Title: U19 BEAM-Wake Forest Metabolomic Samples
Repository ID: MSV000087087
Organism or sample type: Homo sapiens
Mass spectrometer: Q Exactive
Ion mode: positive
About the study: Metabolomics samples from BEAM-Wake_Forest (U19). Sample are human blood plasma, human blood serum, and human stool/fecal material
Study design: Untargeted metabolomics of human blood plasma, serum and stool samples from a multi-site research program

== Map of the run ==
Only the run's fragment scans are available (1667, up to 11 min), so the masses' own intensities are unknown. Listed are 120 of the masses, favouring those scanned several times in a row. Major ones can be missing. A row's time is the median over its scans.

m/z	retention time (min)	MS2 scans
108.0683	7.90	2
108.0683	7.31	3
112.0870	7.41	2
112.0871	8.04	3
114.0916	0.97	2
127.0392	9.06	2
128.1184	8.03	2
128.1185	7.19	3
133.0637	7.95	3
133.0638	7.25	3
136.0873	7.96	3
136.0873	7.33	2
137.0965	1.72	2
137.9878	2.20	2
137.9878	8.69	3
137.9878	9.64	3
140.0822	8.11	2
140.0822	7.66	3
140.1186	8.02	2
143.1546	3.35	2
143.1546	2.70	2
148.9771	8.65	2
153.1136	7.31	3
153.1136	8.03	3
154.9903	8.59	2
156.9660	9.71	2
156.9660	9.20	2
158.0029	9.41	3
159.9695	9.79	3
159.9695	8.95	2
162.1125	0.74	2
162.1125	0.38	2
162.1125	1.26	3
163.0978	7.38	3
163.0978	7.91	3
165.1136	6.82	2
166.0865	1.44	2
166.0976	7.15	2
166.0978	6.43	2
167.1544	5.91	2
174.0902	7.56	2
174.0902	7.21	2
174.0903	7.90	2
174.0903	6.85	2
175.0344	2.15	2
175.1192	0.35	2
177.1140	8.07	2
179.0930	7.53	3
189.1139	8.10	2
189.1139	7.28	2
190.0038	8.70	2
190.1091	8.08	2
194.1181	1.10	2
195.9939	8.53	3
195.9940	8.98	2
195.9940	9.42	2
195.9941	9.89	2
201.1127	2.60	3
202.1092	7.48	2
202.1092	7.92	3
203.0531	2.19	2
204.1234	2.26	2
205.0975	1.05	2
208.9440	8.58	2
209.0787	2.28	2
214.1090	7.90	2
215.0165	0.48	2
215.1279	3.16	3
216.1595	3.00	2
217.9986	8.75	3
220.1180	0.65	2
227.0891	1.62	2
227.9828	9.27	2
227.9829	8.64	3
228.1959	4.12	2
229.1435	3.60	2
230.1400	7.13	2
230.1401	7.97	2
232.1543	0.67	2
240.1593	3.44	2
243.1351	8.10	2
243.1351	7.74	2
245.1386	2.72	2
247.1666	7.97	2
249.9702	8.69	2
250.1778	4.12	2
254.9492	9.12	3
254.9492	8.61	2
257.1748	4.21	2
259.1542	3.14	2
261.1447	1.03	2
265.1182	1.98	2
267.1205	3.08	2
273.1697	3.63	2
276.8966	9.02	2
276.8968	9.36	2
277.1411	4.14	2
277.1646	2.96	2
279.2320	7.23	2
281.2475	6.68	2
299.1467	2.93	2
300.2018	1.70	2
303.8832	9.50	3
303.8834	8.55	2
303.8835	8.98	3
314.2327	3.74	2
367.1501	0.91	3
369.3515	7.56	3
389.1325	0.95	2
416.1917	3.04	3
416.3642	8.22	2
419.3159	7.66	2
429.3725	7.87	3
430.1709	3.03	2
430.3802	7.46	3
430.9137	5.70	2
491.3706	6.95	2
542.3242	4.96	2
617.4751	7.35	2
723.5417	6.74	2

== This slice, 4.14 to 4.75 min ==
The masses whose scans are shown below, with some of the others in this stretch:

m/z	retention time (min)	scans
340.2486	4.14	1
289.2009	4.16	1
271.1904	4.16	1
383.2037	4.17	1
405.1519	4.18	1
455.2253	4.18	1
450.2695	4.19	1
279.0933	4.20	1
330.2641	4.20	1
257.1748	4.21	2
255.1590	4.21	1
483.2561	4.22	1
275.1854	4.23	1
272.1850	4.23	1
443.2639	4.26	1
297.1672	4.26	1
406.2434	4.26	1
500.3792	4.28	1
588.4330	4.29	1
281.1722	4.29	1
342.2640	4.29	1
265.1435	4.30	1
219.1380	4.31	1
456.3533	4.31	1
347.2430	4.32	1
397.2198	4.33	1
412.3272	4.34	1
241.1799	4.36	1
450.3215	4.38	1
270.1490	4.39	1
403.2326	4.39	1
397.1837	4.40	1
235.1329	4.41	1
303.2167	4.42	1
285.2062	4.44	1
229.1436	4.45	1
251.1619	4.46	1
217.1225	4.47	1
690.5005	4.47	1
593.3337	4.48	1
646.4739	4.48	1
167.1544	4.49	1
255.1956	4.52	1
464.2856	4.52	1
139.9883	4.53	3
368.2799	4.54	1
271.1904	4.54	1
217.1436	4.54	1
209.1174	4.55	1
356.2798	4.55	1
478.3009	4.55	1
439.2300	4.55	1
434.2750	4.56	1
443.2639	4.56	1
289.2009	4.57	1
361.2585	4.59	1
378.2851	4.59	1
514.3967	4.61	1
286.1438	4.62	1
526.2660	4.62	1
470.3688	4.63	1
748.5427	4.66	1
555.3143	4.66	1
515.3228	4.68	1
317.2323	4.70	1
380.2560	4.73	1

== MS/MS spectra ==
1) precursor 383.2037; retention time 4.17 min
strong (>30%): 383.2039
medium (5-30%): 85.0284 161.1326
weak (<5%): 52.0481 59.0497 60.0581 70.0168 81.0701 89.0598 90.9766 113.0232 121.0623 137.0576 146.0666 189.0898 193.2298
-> Tentative composition C18H32NaO7+. Another ion of the same compound would help confirm this.
Assigned peaks:
  59.0497: C3H7O+
  81.0701: C6H9+
  85.0284: C4H5O2+
  89.0598: C4H9O2+
  113.0232: C5H5O3+
  121.0623: C6H10NaO+
  137.0576: C6H10NaO2+
  161.1326: C12H17+
  189.0898: C10H14NaO2+
  383.2039: C18H32NaO7+ precursor

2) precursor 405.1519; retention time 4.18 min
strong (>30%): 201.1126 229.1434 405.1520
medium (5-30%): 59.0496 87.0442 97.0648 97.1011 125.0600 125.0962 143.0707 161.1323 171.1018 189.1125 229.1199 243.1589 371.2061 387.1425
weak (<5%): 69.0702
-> Likely formula C19H26O8 ([M+Na]+, ion C19H26NaO8+). Likely class: Organooxygen compounds. A better scan would help confirm this.
Assigned peaks:
  59.0496: C3H7O+
  69.0702: C5H9+
  87.0442: C4H7O2+
  97.0648: C6H9O+
  97.1011: C7H13+
  125.0600: C7H9O2+
  125.0962: C8H13O+
  143.0707: C7H11O3+
  161.1323: C12H17+
  171.1018: C9H15O3+
  189.1125: C9H17O4+
  201.1126: C10H17O4+
  229.1199: C13H18NaO2+
  229.1434: C12H21O4+
  243.1589: C13H23O4+
  387.1425: C19H24NaO7+ (H2O lost)
  405.1520: C19H26NaO8+ precursor
Structure candidates for C19H26O8 [M+Na]+, most likely first:
  39% CC(C)Cc1ccc(C(C)C(=O)OC2OC(C(=O)O)C(O)C(O)C2O)cc1
  61% other

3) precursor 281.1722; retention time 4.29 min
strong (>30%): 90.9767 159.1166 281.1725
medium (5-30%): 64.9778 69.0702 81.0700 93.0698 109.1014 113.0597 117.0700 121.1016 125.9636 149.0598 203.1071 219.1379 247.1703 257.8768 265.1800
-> Tentative composition C14H26NaO4+.

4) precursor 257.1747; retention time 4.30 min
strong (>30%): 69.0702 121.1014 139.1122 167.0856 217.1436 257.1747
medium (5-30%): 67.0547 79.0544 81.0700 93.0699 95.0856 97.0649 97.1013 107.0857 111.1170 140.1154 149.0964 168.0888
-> Composition C14H25O4+; not identified further.
Assigned peaks:
  67.0547: C5H7+
  69.0702: C5H9+
  79.0544: C6H7+
  81.0700: C6H9+
  93.0699: C7H9+
  95.0856: C7H11+
  97.0649: C6H9O+
  97.1013: C7H13+
  107.0857: C8H11+
  111.1170: C8H15+
  121.1014: C9H13+
  139.1122: C9H15O+
  217.1436: C11H21O4+ (C3H4 lost)
  257.1747: C14H25O4+ precursor
Structure candidates, most likely first:
  42% 1-O-methyl 10-O-prop-2-enyl decanedioate, C=CCOC(=O)CCCCCCCCC(=O)OC as [M+H]+
  9% 1,5-dioxacyclohexadecane-6,16-dione, O=C1CCCCCCCCCC(=O)OCCCO1 as [M+H]+
  7% 11-(3-hydroxypropoxy)-11-oxoundecanoic acid, O=C(O)CCCCCCCCCC(=O)OCCCO as [M+H-H2O]+
  4% 2-methyl-1,4-dioxacyclopentadecane-5,15-dione, CC1COC(=O)CCCCCCCCCC(=O)O1 as [M+H]+
  38% other

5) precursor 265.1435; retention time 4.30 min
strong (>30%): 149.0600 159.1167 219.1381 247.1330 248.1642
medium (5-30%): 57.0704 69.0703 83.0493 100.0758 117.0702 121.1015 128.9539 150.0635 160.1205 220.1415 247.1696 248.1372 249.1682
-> Composition C15H21O4+; not identified further.
Assigned peaks:
  57.0704: C4H9+
  69.0703: C5H9+
  83.0493: C5H7O+
  117.0702: C9H9+
  121.1015: C9H13+
  149.0600: C9H9O2+
  159.1167: C12H15+
  219.1381: C14H19O2+ (CH2O2 lost)
  247.1330: C15H19O3+ (H2O lost)

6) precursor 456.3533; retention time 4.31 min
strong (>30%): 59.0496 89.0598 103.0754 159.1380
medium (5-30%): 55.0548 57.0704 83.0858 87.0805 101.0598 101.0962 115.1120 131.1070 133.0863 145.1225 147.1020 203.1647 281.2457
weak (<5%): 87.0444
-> Likely formula C22H46O8 ([M+NH4]+, ion C22H50NO8+). Likely class: Organooxygen compounds.
Assigned peaks:
  55.0548: C4H7+
  57.0704: C4H9+
  59.0496: C3H7O+
  83.0858: C6H11+
  87.0444: C4H7O2+
  87.0805: C5H11O+
  89.0598: C4H9O2+
  101.0598: C5H9O2+
  101.0962: C6H13O+
  103.0754: C5H11O2+
  115.1120: C7H15O+
  131.1070: C7H15O2+
  133.0863: C6H13O3+
  145.1225: C8H17O2+
  147.1020: C7H15O3+
  159.1380: C9H19O2+
  203.1647: C11H23O3+

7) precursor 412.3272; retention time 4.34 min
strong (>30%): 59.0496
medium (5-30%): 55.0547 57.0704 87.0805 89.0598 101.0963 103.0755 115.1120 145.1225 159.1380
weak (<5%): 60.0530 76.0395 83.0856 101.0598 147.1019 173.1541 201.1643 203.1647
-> Likely formula C20H42O7 ([M+NH4]+, ion C20H46NO7+). Likely class: Organooxygen compounds.
Assigned peaks:
  55.0547: C4H7+
  57.0704: C4H9+
  59.0496: C3H7O+
  87.0805: C5H11O+
  89.0598: C4H9O2+
  101.0963: C6H13O+
  103.0755: C5H11O2+
  115.1120: C7H15O+
  145.1225: C8H17O2+
  147.1019: C7H15O3+
  159.1380: C9H19O2+
  173.1541: C10H21O2+
  203.1647: C11H23O3+

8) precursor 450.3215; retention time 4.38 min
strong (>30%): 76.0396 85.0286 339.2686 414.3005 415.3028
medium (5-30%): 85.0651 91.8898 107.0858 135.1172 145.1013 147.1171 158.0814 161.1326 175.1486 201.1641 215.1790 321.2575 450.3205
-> Level 3: C26H43NO5 | [M+H]+ | Glycoursodeoxycholic acid or isomer | CC(CCC(=O)NCC(=O)O)C1CCC2C3C(O)CC4CC(O)CCC4(C)C3CCC12C. Belongs to Lipids and lipid-like molecules > Steroids and steroid derivatives.
Assigned peaks:
  76.0396: C2H6NO2+
  85.0651: C5H9O+
  107.0858: C8H11+
  135.1172: C10H15+
  145.1013: C11H13+
  147.1171: C11H15+
  158.0814: C7H12NO3+
  161.1326: C12H17+
  175.1486: C13H19+
  201.1641: C15H21+
  215.1790: C16H23+
  321.2575: C24H33+
  339.2686: C24H35O+
  414.3005: C26H40NO3+ (2 H2O lost)
  450.3205: C26H44NO5+ precursor

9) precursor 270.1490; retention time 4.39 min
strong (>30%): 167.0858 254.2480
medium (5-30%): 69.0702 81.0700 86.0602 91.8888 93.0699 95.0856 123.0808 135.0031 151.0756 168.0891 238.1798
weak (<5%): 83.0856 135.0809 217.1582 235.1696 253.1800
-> Composition C17H20NO2+; not identified further.
Assigned peaks:
  69.0702: C5H9+
  81.0700: C6H9+
  83.0856: C6H11+
  93.0699: C7H9+
  95.0856: C7H11+
  123.0808: C8H11O+
  135.0809: C9H11O+
  151.0756: C9H11O2+
  167.0858: C13H11+
Structure candidates for C17H16O2 [M+NH4]+, most likely first:
  17% benzhydryl 2-methylprop-2-enoate, C=C(C)C(=O)OC(c1ccccc1)c1ccccc1
  5% benzhydryl cyclopropanecarboxylate, O=C(OC(c1ccccc1)c1ccccc1)C1CC1
  5% (4-phenylphenyl)methyl 2-methylprop-2-enoate, C=C(C)C(=O)OCc1ccc(-c2ccccc2)cc1
  5% benzhydryl (Z)-but-2-enoate, CC=CC(=O)OC(c1ccccc1)c1ccccc1
  4% (4-phenylphenyl)methyl but-2-enoate, CC=CC(=O)OCc1ccc(-c2ccccc2)cc1
  64% other

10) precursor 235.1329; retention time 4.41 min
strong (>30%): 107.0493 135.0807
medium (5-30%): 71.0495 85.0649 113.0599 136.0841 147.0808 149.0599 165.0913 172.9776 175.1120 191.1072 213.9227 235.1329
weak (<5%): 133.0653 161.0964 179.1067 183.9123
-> Composition C14H19O3+; not identified further.
Assigned peaks:
  71.0495: C4H7O+
  85.0649: C5H9O+
  107.0493: C7H7O+
  113.0599: C6H9O2+
  133.0653: C9H9O+
  135.0807: C9H11O+
  147.0808: C10H11O+ (C4H8O2 lost)
  149.0599: C9H9O2+ (C5H10O lost)
  165.0913: C10H13O2+ (C4H6O lost)
  175.1120: C12H15O+ (C2H4O2 lost)
  191.1072: C12H15O2+ (C2H4O lost)
  235.1329: C14H19O3+ precursor

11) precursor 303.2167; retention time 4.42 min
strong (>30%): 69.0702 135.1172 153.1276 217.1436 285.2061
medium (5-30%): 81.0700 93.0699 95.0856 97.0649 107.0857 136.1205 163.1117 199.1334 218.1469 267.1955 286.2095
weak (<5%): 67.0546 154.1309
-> Likely formula C16H30O5 ([M+H]+, ion C16H31O5+).
Assigned peaks:
  67.0546: C5H7+
  69.0702: C5H9+
  81.0700: C6H9+
  93.0699: C7H9+
  95.0856: C7H11+
  97.0649: C6H9O+
  107.0857: C8H11+
  135.1172: C10H15+
  153.1276: C10H17O+
  163.1117: C11H15O+
  199.1334: C11H19O3+
  217.1436: C11H21O4+ (C5H10O lost)
  267.1955: C16H27O3+ (2 H2O lost)
  285.2061: C16H29O4+ (H2O lost)
Structure candidates for C16H30O5 [M+H]+, most likely first:
  18% CC(C)(CO)COC(=O)CCCCCCCCCC(=O)O (in silico)
  82% other

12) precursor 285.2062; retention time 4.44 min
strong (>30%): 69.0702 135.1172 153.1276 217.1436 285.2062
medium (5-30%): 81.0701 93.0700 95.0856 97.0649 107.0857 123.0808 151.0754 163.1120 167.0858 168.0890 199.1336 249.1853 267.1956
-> Elutes with scan 11, and together they fit one molecule, C16H30O5, as [M+H]+ there and [M+H-H2O]+ here. So this ion is probably C16H29O4+.
Assigned peaks:
  69.0702: C5H9+
  81.0701: C6H9+
  93.0700: C7H9+
  95.0856: C7H11+
  97.0649: C6H9O+
  107.0857: C8H11+
  123.0808: C8H11O+
  135.1172: C10H15+
  151.0754: C9H11O2+
  153.1276: C10H17O+
  199.1336: C11H19O3+ (C5H10O lost)
  217.1436: C11H21O4+ (C5H8 lost)
  249.1853: C16H25O2+ (2 H2O lost)
  267.1956: C16H27O3+ (H2O lost)
  285.2062: C16H29O4+ precursor

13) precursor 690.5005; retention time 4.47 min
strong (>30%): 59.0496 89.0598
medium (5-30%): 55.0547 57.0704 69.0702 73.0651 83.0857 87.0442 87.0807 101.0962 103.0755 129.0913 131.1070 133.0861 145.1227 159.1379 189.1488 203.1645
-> Likely formula C33H68O13 ([M+NH4]+, ion C33H72NO13+). Likely class: Organooxygen compounds.
Assigned peaks:
  55.0547: C4H7+
  57.0704: C4H9+
  59.0496: C3H7O+
  69.0702: C5H9+
  73.0651: C4H9O+
  83.0857: C6H11+
  87.0442: C4H7O2+
  87.0807: C5H11O+
  89.0598: C4H9O2+
  101.0962: C6H13O+
  103.0755: C5H11O2+
  129.0913: C7H13O2+
  131.1070: C7H15O2+
  133.0861: C6H13O3+
  145.1227: C8H17O2+
  159.1379: C9H19O2+
  189.1488: C10H21O3+
  203.1645: C11H23O3+

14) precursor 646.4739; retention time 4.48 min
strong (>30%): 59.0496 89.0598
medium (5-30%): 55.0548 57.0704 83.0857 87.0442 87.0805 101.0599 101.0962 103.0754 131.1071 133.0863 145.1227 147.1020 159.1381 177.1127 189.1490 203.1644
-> Likely formula C31H64O12 ([M+NH4]+, ion C31H68NO12+). Likely class: Organooxygen compounds.
Assigned peaks:
  55.0548: C4H7+
  57.0704: C4H9+
  59.0496: C3H7O+
  83.0857: C6H11+
  87.0442: C4H7O2+
  87.0805: C5H11O+
  89.0598: C4H9O2+
  101.0599: C5H9O2+
  101.0962: C6H13O+
  103.0754: C5H11O2+
  131.1071: C7H15O2+
  133.0863: C6H13O3+
  145.1227: C8H17O2+
  147.1020: C7H15O3+
  159.1381: C9H19O2+
  177.1127: C8H17O4+
  189.1490: C10H21O3+
  203.1644: C11H23O3+

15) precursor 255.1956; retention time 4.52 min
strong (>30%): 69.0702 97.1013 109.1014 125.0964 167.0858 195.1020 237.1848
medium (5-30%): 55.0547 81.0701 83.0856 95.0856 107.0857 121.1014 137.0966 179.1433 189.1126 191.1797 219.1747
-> Likely formula C15H26O3 ([M+H]+, ion C15H27O3+).
Assigned peaks:
  55.0547: C4H7+
  69.0702: C5H9+
  81.0701: C6H9+
  83.0856: C6H11+
  95.0856: C7H11+
  97.1013: C7H13+
  107.0857: C8H11+
  109.1014: C8H13+
  121.1014: C9H13+
  125.0964: C8H13O+
  137.0966: C9H13O+
  179.1433: C12H19O+ (C3H8O2 lost)
  191.1797: C14H23+ (CH2O2 + H2O lost)
  219.1747: C15H23O+ (2 H2O lost)
  237.1848: C15H25O2+ (H2O lost)

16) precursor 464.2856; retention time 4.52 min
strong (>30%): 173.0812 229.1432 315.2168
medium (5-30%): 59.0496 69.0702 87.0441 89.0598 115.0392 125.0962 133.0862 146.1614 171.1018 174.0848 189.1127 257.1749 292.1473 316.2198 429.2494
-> Tentative composition C22H42NO9+.
Assigned peaks:
  59.0496: C3H7O+
  69.0702: C5H9+
  87.0441: C4H7O2+
  89.0598: C4H9O2+
  115.0392: C5H7O3+
  125.0962: C8H13O+
  133.0862: C6H13O3+
  171.1018: C9H15O3+
  173.0812: C8H13O4+
  189.1127: C9H17O4+
  229.1432: C12H21O4+
  257.1749: C14H25O4+
  315.2168: C17H31O5+
  429.2494: C22H37O8+ (H2O + NH3 lost)

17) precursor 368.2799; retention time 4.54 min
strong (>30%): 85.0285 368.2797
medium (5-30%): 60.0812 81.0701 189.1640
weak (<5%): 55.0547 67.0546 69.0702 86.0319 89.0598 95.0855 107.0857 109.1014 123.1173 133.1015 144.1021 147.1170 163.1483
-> Composition C21H38NO4+; not identified further. Likely class: Fatty Acyls.
Assigned peaks:
  60.0812: C3H10N+
  81.0701: C6H9+
  85.0285: C4H5O2+
  189.1640: C14H21+
  368.2797: C21H38NO4+ precursor

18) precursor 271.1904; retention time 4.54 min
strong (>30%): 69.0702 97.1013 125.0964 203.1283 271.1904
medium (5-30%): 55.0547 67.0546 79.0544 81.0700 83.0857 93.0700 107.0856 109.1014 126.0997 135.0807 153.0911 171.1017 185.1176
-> Composition C15H27O4+; not identified further.
Assigned peaks:
  55.0547: C4H7+
  67.0546: C5H7+
  69.0702: C5H9+
  79.0544: C6H7+
  81.0700: C6H9+
  83.0857: C6H11+
  93.0700: C7H9+
  97.1013: C7H13+
  107.0856: C8H11+
  109.1014: C8H13+
  125.0964: C8H13O+
  135.0807: C9H11O+
  153.0911: C9H13O2+
  171.1017: C9H15O3+
  185.1176: C10H17O3+ (C5H10O lost)
  203.1283: C10H19O4+ (C5H8 lost)
  271.1904: C15H27O4+ precursor

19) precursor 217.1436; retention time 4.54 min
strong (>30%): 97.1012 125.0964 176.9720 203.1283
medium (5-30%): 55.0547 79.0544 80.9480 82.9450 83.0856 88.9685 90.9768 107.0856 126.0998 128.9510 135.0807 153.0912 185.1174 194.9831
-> Likely formula C11H20O4 ([M+H]+, ion C11H21O4+). Likely class: Fatty Acyls. A better scan would help confirm this.
Assigned peaks:
  55.0547: C4H7+
  79.0544: C6H7+
  83.0856: C6H11+
  97.1012: C7H13+
  107.0856: C8H11+
  125.0964: C8H13O+ (C3H8O3 lost)
  135.0807: C9H11O+
  153.0912: C9H13O2+
  185.1174: C10H17O3+ (CH4O lost)
  203.1283: C10H19O4+ (CH2 lost)
Structure candidates for C11H20O4 [M+H]+, most likely first:
  21% Dimethyl azelate, COC(=O)CCCCCCCC(=O)OC
  15% azelaic acid monoethyl ester, CCOC(=O)CCCCCCCC(=O)O
  4% 10-Methoxy-10-oxodecanoic acid, COC(=O)CCCCCCCCC(=O)O
  3% Undecanedioic acid, O=C(O)CCCCCCCCCC(=O)O
  57% other

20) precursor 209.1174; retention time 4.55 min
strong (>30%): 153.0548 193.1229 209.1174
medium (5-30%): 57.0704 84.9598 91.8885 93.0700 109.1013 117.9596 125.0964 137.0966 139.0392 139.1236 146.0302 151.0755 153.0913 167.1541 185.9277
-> Tentative composition C12H17O3+.
Assigned peaks:
  57.0704: C4H9+
  93.0700: C7H9+
  109.1013: C8H13+
  125.0964: C8H13O+ (C4H4O2 lost)
  137.0966: C9H13O+ (C3H4O2 lost)
  139.0392: C7H7O3+ (C5H10 lost)
  151.0755: C9H11O2+ (C3H6O lost)
  153.0548: C8H9O3+ (C4H8 lost)
  153.0913: C9H13O2+ (C3H4O lost)
  209.1174: C12H17O3+ precursor

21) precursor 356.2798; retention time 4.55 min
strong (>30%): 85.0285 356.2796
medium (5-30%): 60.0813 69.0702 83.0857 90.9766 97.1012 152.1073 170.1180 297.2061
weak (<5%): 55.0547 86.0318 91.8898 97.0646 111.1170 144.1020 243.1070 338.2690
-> Lipid: CAR 13:1 (C20H37NO4, [M+H]+). Double-bond position and branching are not determined.
Assigned peaks:
  55.0547: C4H7+
  60.0813: C3H10N+
  69.0702: C5H9+
  83.0857: C6H11+
  85.0285: C4H5O2+
  97.0646: C6H9O+
  97.1012: C7H13+
  111.1170: C8H15+
  144.1020: C7H14NO2+
  152.1073: C9H14NO+
  170.1180: C9H16NO2+
  297.2061: C17H29O4+ (C3H9N lost)
  356.2796: C20H38NO4+ precursor

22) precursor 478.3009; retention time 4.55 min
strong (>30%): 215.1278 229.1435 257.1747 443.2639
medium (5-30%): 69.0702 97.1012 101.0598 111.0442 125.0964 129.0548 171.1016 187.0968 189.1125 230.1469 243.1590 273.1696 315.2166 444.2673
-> Likely formula C23H40O9 ([M+NH4]+, ion C23H44NO9+).
Assigned peaks:
  69.0702: C5H9+
  97.1012: C7H13+
  101.0598: C5H9O2+
  111.0442: C6H7O2+
  125.0964: C8H13O+
  129.0548: C6H9O3+
  171.1016: C9H15O3+
  187.0968: C9H15O4+
  189.1125: C9H17O4+
  215.1278: C11H19O4+
  229.1435: C12H21O4+
  243.1590: C13H23O4+
  257.1747: C14H25O4+
  273.1696: C14H25O5+
  315.2166: C17H31O5+
  443.2639: C23H39O8+ (H2O + NH3 lost)

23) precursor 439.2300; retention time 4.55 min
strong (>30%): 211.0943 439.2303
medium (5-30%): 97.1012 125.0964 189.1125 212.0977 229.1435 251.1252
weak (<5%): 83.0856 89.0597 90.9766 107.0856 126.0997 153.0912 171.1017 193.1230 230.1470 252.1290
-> Tentatively 9-[2-(8-carboxyoctanoyloxy)propoxy]-9-oxononanoic acid, CC(COC(=O)CCCCCCCC(=O)O)OC(=O)CCCCCCCC(=O)O (C21H36O8, [M+Na]+).
Assigned peaks:
  97.1012: C7H13+
  125.0964: C8H13O+
  171.1017: C9H15O3+
  189.1125: C9H17O4+
  211.0943: C9H16NaO4+
  229.1435: C12H21O4+
  251.1252: C12H20NaO4+
  439.2303: C21H36NaO8+ precursor
Structure candidates for C21H36O8 [M+Na]+, most likely first:
  50% 9-[2-(8-carboxyoctanoyloxy)propoxy]-9-oxononanoic acid, CC(COC(=O)CCCCCCCC(=O)O)OC(=O)CCCCCCCC(=O)O
  3% O=C(O)CCCCCCCC(=O)OCCCOC(=O)CCCCCCCC(=O)O (in silico)
  47% other

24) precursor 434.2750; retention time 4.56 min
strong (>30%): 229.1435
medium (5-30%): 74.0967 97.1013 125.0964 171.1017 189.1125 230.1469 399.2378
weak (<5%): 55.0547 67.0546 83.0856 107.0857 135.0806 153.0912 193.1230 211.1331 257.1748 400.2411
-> Appears at about the same time as scan 23, and together they fit one molecule, C21H36O8, as [M+Na]+ there and [M+NH4]+ here. The ion is then C21H40NO8+.
Assigned peaks:
  97.1013: C7H13+
  125.0964: C8H13O+
  171.1017: C9H15O3+
  189.1125: C9H17O4+
  211.1331: C12H19O3+
  229.1435: C12H21O4+
  399.2378: C21H35O7+ (H2O + NH3 lost)
Structure candidates for C21H36O8 [M+NH4]+, most likely first:
  49% 9-[2-(8-carboxyoctanoyloxy)propoxy]-9-oxononanoic acid, CC(COC(=O)CCCCCCCC(=O)O)OC(=O)CCCCCCCC(=O)O
  5% O=C(O)CCCCCCCC(=O)OCCCOC(=O)CCCCCCCC(=O)O (in silico)
  46% other

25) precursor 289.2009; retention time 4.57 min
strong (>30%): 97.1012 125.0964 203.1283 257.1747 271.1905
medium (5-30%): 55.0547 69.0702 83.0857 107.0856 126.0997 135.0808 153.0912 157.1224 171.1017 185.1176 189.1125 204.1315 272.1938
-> Likely formula C15H28O5 ([M+H]+, ion C15H29O5+). Likely class: Fatty Acyls.
Assigned peaks:
  55.0547: C4H7+
  69.0702: C5H9+
  83.0857: C6H11+
  97.1012: C7H13+
  107.0856: C8H11+
  125.0964: C8H13O+
  135.0808: C9H11O+
  153.0912: C9H13O2+
  157.1224: C9H17O2+
  171.1017: C9H15O3+
  185.1176: C10H17O3+
  189.1125: C9H17O4+
  203.1283: C10H19O4+ (C5H10O lost)
  257.1747: C14H25O4+ (CH4O lost)
  271.1905: C15H27O4+ (H2O lost)
Structure candidates for C15H28O5 [M+H]+, most likely first:
  11% COC(=O)CCCCCCCC(=O)OCC(C)(C)CO (in silico)
  89% other

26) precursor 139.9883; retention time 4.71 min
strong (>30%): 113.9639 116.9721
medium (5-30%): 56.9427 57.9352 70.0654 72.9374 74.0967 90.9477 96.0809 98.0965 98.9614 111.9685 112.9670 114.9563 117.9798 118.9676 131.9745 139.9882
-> Reads as inorganic or metal-containing ion.

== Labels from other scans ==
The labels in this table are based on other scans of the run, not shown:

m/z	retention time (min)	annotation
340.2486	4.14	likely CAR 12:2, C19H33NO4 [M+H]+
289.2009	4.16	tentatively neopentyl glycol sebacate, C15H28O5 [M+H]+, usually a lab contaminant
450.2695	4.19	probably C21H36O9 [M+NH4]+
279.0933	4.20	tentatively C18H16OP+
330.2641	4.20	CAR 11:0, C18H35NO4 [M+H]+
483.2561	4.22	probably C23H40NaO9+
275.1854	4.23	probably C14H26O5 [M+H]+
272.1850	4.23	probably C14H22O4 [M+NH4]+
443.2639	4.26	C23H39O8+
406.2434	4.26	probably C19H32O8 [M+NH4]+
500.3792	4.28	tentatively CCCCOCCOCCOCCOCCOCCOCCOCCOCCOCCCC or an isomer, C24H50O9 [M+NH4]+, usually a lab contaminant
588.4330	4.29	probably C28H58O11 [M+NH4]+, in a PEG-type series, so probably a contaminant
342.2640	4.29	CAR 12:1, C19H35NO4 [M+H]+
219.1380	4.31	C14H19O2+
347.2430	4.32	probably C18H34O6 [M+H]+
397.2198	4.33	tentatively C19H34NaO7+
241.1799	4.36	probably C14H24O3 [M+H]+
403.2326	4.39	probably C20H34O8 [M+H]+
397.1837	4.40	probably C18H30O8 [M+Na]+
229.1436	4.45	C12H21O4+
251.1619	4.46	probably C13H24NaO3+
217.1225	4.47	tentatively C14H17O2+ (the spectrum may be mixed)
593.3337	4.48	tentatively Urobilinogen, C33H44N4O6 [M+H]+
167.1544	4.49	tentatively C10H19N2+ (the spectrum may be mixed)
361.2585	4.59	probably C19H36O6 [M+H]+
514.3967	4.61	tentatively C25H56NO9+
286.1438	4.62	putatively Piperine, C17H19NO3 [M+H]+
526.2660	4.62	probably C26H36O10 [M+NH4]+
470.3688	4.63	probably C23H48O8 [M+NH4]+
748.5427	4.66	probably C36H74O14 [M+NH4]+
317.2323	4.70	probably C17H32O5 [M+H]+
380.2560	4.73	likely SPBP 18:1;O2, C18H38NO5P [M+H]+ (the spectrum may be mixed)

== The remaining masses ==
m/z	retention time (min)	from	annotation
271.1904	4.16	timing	probably [M+H-H2O]+ of the molecule that gives 289.2009 (tentatively neopentyl glycol sebacate), usually a lab contaminant
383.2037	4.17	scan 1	tentatively C18H32NaO7+
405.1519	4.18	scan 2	probably C19H26O8 [M+Na]+
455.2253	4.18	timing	probably [M+Na]+ of the molecule that gives 450.2695 (C21H36O9)
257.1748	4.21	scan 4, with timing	probably [M+H-H2O]+ of the molecule that gives 275.1854 (C14H26O5)
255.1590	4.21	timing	probably [M+H]+ of the molecule that gives 272.1850 (C14H22O4)
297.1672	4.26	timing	probably [M+Na]+ of the molecule that gives 275.1854 (C14H26O5)
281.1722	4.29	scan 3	tentatively C14H26NaO4+
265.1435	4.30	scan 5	C15H21O4+
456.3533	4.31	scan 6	probably C22H46O8 [M+NH4]+, in a PEG-type series, so probably a contaminant
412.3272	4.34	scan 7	probably C20H42O7 [M+NH4]+, in a PEG-type series, so probably a contaminant
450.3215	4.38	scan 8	tentatively Glycoursodeoxycholic acid or an isomer, C26H43NO5 [M+H]+
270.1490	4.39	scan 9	C17H20NO2+
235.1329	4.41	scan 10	C14H19O3+
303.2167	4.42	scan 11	probably C16H30O5 [M+H]+
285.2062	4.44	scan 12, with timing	probably [M+H-H2O]+ of the molecule that gives 303.2167 (C16H30O5)
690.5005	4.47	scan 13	probably C33H68O13 [M+NH4]+
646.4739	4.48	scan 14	probably C31H64O12 [M+NH4]+
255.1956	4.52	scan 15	probably C15H26O3 [M+H]+
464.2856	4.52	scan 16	tentatively C22H42NO9+
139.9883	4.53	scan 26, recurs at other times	probably an inorganic or metal-containing ion (perhaps background, or a peak's tail)
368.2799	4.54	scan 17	C21H38NO4+
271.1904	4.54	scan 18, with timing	probably [M+H-H2O]+ of the molecule that gives 289.2009 (C15H28O5)
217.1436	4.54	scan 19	probably C11H20O4 [M+H]+
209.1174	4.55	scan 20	tentatively C12H17O3+
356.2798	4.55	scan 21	CAR 13:1, C20H37NO4 [M+H]+
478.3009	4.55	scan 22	probably C23H40O9 [M+NH4]+
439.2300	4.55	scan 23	tentatively 9-[2-(8-carboxyoctanoyloxy)propoxy]-9-oxononanoic acid, C21H36O8 [M+Na]+
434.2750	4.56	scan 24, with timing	probably [M+NH4]+ of the molecule that gives 439.2300 (C21H36O8)
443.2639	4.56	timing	probably [M+H-H2O]+ of the molecule that gives 478.3009 (C23H40O9)
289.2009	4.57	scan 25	probably C15H28O5 [M+H]+
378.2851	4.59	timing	probably [M+NH4]+ of the molecule that gives 361.2585 (C19H36O6)
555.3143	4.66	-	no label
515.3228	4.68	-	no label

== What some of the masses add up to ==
- At 4.16 min, 2 masses probably come from one molecule, tentatively neopentyl glycol sebacate (C15H28O5), usually a lab contaminant: 289.2009 [M+H]+ and 271.1904 [M+H-H2O]+.
- At 4.19 min, 2 masses probably come from one molecule, C21H36O9: 450.2695 [M+NH4]+ and 455.2253 [M+Na]+.
- At 4.23 min, 3 masses probably come from one molecule, C14H26O5: 275.1854 [M+H]+, 297.1672 [M+Na]+ and 257.1748 [M+H-H2O]+.
- At 4.23 min, 2 masses probably come from one molecule, C14H22O4: 272.1850 [M+NH4]+ and 255.1590 [M+H]+.
- At 4.42 min, 2 masses probably come from one molecule, C16H30O5: 303.2167 [M+H]+ and 285.2062 [M+H-H2O]+.
- At 4.55 min, 2 masses probably come from one molecule, C23H40O9: 478.3009 [M+NH4]+ and 443.2639 [M+H-H2O]+.
- At 4.55 min, 2 masses probably come from one molecule, tentatively 9-[2-(8-carboxyoctanoyloxy)propoxy]-9-oxononanoic acid (C21H36O8): 439.2300 [M+Na]+ and 434.2750 [M+NH4]+.
- At 4.57 min, 2 masses probably come from one molecule, C15H28O5: 289.2009 [M+H]+ and 271.1904 [M+H-H2O]+.
- At 4.59 min, 2 masses probably come from one molecule, C19H36O6: 361.2585 [M+H]+ and 378.2851 [M+NH4]+.